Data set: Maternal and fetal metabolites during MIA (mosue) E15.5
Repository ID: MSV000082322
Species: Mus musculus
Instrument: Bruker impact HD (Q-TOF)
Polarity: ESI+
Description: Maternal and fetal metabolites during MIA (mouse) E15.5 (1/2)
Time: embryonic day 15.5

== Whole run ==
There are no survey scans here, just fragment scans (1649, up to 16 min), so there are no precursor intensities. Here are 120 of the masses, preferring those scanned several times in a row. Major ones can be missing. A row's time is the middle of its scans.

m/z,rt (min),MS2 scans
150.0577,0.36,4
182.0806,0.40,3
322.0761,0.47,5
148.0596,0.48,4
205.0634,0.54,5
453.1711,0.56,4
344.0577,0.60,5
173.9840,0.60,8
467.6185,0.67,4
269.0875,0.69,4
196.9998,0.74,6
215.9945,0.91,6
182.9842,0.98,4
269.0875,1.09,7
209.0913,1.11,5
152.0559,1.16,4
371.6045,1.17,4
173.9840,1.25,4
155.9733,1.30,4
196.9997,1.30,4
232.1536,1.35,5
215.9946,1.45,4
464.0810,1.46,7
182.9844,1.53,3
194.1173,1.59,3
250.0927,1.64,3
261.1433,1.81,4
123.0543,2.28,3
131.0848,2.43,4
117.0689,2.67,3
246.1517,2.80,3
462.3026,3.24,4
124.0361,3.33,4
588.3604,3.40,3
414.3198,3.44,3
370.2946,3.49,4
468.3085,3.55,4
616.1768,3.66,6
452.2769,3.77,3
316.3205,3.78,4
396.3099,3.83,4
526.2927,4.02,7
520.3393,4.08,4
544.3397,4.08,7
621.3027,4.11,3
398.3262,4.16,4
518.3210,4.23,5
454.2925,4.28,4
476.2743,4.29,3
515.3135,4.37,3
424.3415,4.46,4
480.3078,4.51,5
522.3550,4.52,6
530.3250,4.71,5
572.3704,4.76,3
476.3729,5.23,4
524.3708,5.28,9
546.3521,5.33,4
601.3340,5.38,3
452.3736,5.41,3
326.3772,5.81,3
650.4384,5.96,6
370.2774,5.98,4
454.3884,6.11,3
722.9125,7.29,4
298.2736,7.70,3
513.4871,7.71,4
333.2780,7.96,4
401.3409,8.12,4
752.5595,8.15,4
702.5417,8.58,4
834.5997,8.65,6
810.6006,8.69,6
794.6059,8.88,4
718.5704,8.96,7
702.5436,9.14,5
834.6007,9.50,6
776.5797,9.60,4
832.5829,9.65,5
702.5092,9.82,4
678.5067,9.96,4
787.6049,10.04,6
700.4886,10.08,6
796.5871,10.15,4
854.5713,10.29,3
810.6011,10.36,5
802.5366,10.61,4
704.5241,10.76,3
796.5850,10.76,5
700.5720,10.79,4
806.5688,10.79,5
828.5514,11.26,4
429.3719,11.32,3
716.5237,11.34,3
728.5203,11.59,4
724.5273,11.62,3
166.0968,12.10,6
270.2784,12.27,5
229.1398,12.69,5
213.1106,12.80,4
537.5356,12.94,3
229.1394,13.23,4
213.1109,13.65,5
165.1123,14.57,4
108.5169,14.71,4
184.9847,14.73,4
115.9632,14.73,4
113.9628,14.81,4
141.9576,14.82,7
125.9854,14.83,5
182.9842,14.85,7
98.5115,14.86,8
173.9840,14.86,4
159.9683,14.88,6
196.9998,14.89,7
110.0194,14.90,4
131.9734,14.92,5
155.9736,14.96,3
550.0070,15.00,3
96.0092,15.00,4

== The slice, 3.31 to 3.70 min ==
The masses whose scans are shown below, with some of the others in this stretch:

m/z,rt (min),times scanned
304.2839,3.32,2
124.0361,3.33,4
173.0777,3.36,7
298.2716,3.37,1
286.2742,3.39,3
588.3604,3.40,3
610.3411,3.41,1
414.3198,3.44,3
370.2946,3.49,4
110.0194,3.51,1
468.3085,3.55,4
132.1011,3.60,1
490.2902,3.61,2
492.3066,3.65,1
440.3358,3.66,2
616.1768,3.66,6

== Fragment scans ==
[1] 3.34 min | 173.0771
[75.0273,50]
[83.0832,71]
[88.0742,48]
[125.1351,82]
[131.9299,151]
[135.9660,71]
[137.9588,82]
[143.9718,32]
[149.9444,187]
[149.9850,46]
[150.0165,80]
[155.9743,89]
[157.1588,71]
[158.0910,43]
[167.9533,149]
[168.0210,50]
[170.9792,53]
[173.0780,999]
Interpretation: No formula scored well. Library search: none.

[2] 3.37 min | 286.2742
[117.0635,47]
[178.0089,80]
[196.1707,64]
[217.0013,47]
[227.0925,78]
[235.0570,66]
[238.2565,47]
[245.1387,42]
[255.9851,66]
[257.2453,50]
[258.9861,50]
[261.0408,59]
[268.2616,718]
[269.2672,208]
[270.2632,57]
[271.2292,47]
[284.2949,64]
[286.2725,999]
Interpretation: Likely formula C17H35NO2 ([M+H]+, ion C17H36NO2+).

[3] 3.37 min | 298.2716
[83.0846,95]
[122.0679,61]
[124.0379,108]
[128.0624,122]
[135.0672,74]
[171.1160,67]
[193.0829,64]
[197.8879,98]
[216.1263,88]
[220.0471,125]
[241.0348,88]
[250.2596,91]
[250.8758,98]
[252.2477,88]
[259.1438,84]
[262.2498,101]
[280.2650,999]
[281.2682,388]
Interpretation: Neutral losses: 2 H2O to 262.2498. Best ion formula, uncertain: C18H36NO2+. This scan alone may not settle the call.

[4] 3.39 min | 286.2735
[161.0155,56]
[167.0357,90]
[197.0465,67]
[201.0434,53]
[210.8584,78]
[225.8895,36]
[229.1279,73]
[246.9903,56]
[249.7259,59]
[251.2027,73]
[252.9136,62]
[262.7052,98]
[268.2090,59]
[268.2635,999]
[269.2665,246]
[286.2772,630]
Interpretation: Candidate ion formulas, none certain: C17H36NO2+, score 0.55. If right, neutral C17H35NO2, [M+H]+. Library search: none.

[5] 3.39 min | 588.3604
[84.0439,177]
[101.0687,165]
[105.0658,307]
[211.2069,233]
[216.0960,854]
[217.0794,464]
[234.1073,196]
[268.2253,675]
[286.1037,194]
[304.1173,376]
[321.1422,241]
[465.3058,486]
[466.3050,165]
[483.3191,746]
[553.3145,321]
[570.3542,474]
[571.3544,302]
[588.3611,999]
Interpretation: Likely formula C27H49N5O9 ([M+H]+, ion C27H50N5O9+).
Possible structures for C27H49N5O9 [M+H]+ (probability): CCCCCCCCCCCCCC(=O)NCC(=O)NC(CO)C(=O)NC(CCC(N)=O)C(=O)NC(CO)C(=O)O (in silico): 0.10 | not listed: 0.90

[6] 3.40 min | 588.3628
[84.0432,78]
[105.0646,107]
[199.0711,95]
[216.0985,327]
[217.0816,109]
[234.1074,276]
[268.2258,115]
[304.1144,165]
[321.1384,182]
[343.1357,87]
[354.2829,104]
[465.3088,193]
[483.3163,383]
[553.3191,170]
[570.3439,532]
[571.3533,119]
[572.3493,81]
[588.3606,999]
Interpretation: Fragment formulas: 570.3439 C27H48N5O8+, 483.3163 C24H43N4O6+, 234.1074 C8H16N3O5+. Likely formula C27H49N5O9 ([M+H]+, ion C27H50N5O9+).
Possible structures for C27H49N5O9 [M+H]+ (probability): CCCCCCCCCCCCCC(=O)NCC(=O)NC(CO)C(=O)NC(CCC(N)=O)C(=O)NC(CO)C(=O)O (in silico): 0.10 | not listed: 0.90

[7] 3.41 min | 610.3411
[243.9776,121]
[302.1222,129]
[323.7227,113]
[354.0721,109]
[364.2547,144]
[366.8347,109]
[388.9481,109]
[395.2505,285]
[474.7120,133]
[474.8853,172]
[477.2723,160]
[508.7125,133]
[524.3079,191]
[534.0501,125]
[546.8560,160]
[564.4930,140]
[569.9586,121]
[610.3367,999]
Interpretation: Comes out with scan 5, and the two masses fit one molecule, C27H49N5O9, as [M+H]+ there and [M+Na]+ here. So this ion is probably C27H49N5NaO9+.

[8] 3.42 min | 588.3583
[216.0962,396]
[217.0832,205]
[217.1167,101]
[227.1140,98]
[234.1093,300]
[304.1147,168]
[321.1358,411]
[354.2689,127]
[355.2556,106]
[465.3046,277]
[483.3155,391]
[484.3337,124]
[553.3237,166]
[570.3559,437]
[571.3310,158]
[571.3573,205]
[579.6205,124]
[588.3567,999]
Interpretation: Neutral losses: NH3 to 571.3310. Likely formula C27H49N5O9 ([M+H]+, ion C27H50N5O9+). This scan alone may not settle the call.

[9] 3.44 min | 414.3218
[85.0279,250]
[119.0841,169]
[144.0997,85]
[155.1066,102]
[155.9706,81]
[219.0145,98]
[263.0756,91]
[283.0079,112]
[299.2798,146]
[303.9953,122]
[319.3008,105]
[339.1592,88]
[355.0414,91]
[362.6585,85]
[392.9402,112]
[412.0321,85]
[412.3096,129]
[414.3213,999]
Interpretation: acylcarnitine; CAR 16:1;O; C23H43NO5; [M+H]+.

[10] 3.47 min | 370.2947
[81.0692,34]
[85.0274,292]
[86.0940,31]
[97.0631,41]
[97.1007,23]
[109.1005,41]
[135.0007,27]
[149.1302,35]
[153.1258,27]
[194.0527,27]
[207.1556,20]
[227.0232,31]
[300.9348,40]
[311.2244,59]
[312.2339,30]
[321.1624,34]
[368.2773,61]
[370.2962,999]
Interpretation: Fragments with one fitting formula: 109.1005 C8H13+, 97.1007 C7H13+, 85.0274 C4H5O2+, 81.0692 C6H9+. Candidate ion formulas, none certain: C21H40NO4+, score 0.23. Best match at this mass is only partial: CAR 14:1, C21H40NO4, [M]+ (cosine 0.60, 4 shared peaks).

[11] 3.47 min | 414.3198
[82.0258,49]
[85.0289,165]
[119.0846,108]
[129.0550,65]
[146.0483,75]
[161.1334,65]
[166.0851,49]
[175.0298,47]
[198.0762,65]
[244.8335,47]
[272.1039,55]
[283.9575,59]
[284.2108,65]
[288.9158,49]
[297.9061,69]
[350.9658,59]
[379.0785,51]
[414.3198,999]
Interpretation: Fragments with one fitting formula: 119.0846 C9H11+, 85.0289 C4H5O2+. No formula scored well. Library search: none.

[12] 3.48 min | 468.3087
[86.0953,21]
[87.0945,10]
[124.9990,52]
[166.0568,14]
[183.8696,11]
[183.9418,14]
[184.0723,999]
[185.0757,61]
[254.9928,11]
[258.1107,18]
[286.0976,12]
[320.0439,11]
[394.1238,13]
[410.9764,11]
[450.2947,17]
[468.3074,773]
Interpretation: The ion is C22H47NO7P+. Likely class: Glycerophospholipids.

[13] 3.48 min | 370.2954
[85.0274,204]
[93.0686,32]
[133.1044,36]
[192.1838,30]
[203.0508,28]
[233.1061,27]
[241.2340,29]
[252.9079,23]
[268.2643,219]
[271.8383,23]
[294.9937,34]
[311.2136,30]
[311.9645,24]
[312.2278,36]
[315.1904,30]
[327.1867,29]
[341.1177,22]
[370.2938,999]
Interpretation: Best ion formula, uncertain: C21H40NO4+.

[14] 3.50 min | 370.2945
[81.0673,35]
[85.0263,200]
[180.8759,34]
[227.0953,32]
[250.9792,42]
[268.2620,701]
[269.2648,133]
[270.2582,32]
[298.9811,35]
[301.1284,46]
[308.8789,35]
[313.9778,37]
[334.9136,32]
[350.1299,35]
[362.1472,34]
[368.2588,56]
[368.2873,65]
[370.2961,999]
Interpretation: Best ion formula, uncertain: C21H40NO4+.

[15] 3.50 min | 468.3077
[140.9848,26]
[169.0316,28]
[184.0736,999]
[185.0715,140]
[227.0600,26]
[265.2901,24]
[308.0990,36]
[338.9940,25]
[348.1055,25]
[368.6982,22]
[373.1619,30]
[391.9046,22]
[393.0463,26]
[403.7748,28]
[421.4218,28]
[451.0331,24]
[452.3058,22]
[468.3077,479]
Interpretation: Best ion formula, uncertain: C22H47NO7P+. Likely class: Glycerophospholipids. This scan alone may not settle the call.

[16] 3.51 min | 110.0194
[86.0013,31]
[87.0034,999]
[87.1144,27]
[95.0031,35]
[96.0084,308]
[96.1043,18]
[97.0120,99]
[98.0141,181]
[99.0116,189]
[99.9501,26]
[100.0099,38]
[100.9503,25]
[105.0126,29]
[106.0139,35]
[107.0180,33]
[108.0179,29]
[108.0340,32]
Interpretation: Likely inorganic or metal-containing ion. This scan alone may not settle the call.

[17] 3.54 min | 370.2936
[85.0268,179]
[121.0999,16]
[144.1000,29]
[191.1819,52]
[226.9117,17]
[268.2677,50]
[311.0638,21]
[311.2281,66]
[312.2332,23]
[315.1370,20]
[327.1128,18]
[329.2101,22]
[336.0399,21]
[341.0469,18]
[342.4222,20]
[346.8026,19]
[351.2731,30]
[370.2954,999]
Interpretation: The ion is C21H40NO4+.

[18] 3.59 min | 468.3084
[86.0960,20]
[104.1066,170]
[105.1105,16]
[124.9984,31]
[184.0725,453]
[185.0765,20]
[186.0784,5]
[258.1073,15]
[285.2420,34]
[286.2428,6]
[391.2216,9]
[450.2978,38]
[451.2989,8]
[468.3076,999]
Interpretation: Level 3: LPC 14:0 | C22H46NO7P | [M+H]+.

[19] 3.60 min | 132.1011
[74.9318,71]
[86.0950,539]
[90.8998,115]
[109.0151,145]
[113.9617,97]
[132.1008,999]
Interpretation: Neutral losses: CH2O2 to 86.0950. Likely formula C6H13NO2 ([M+H]+, ion C6H14NO2+). Likely class: Carboxylic acids and derivatives.
Possible structures for C6H13NO2 [M+H]+ (probability): Isoleucine, CCC(C)C(N)C(=O)O: 0.25 | Leucine, CC(C)CC(N)C(=O)O: 0.04 | not listed: 0.71

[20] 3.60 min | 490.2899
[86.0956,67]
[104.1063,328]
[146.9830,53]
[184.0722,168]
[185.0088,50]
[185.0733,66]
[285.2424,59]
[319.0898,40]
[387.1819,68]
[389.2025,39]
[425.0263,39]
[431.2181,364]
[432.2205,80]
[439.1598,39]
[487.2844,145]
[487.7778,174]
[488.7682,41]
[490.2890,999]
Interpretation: Appears at about the same time as scan 18, and together they fit one molecule, C22H46NO7P, as [M+H]+ there and [M+Na]+ here. That would make the ion C22H46NNaO7P+.

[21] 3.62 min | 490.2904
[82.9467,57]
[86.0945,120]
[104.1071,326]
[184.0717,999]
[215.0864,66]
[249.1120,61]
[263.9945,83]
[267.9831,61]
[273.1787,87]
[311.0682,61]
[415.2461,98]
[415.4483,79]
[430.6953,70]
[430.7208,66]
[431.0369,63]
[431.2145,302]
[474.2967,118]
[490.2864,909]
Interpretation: Comes out with scan 18, and the two masses fit one molecule, C22H46NO7P, as [M+H]+ there and [M+Na]+ here. That would make the ion C22H46NNaO7P+.

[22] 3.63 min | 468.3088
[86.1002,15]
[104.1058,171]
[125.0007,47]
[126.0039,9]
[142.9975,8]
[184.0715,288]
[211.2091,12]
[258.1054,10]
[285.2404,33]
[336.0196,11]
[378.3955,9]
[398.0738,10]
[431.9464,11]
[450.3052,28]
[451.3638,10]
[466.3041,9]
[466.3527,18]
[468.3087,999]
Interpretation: lysophosphatidylcholine; LPC 14:0; C22H46NO7P; [M+H]+.

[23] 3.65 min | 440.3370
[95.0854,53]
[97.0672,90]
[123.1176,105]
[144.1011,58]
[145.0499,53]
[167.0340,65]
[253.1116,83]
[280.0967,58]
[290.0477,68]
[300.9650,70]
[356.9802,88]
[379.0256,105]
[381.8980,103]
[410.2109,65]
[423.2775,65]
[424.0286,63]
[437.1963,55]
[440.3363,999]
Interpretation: Best ion formula, uncertain: C25H46NO5+.

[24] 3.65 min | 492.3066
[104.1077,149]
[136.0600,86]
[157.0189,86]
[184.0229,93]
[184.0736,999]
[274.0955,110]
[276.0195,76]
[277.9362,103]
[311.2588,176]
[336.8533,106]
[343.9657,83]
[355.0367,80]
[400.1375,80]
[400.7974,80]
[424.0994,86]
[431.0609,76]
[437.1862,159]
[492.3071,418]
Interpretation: [M+H]+ of LPC 16:2, C24H46NO7P (rule-based lipid annotation).

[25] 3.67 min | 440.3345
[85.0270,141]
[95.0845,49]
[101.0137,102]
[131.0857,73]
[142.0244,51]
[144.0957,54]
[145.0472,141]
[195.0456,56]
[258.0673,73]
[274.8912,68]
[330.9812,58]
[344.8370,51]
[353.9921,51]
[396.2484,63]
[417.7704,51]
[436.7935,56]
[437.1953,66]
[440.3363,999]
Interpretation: Best ion formula, uncertain: C25H46NO5+. This scan alone may not settle the call.

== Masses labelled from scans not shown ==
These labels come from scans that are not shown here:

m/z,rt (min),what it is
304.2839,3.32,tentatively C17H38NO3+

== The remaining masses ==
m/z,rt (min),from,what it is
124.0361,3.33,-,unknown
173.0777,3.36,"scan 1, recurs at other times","unknown (perhaps background, or a peak's tail)"
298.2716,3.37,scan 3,tentatively C18H36NO2+
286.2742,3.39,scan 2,probably C17H35NO2 [M+H]+
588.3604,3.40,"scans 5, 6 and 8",probably C27H49N5O9 [M+H]+
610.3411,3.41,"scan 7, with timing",probably [M+Na]+ of the molecule that gives 588.3604 (C27H49N5O9)
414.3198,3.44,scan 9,"CAR 16:1;O, C23H43NO5 [M+H]+"
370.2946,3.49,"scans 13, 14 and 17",tentatively C21H40NO4+
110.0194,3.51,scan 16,probably an inorganic or metal-containing ion
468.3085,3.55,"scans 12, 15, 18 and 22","LPC 14:0, C22H46NO7P [M+H]+"
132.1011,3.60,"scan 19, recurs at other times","probably C6H13NO2 [M+H]+ (perhaps background, or a peak's tail)"
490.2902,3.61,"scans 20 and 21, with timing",probably [M+Na]+ of the molecule that gives 468.3085 (LPC 14:0)
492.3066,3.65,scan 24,"LPC 16:2, C24H46NO7P [M+H]+"
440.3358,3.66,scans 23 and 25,tentatively C25H46NO5+
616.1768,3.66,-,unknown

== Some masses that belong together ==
- At 3.40 min, 2 masses probably come from one molecule, C27H49N5O9: 588.3604 [M+H]+ and 610.3411 [M+Na]+.
- At 3.55 min, 2 masses probably come from one molecule, LPC 14:0 (C22H46NO7P): 468.3085 [M+H]+ and 490.2902 [M+Na]+.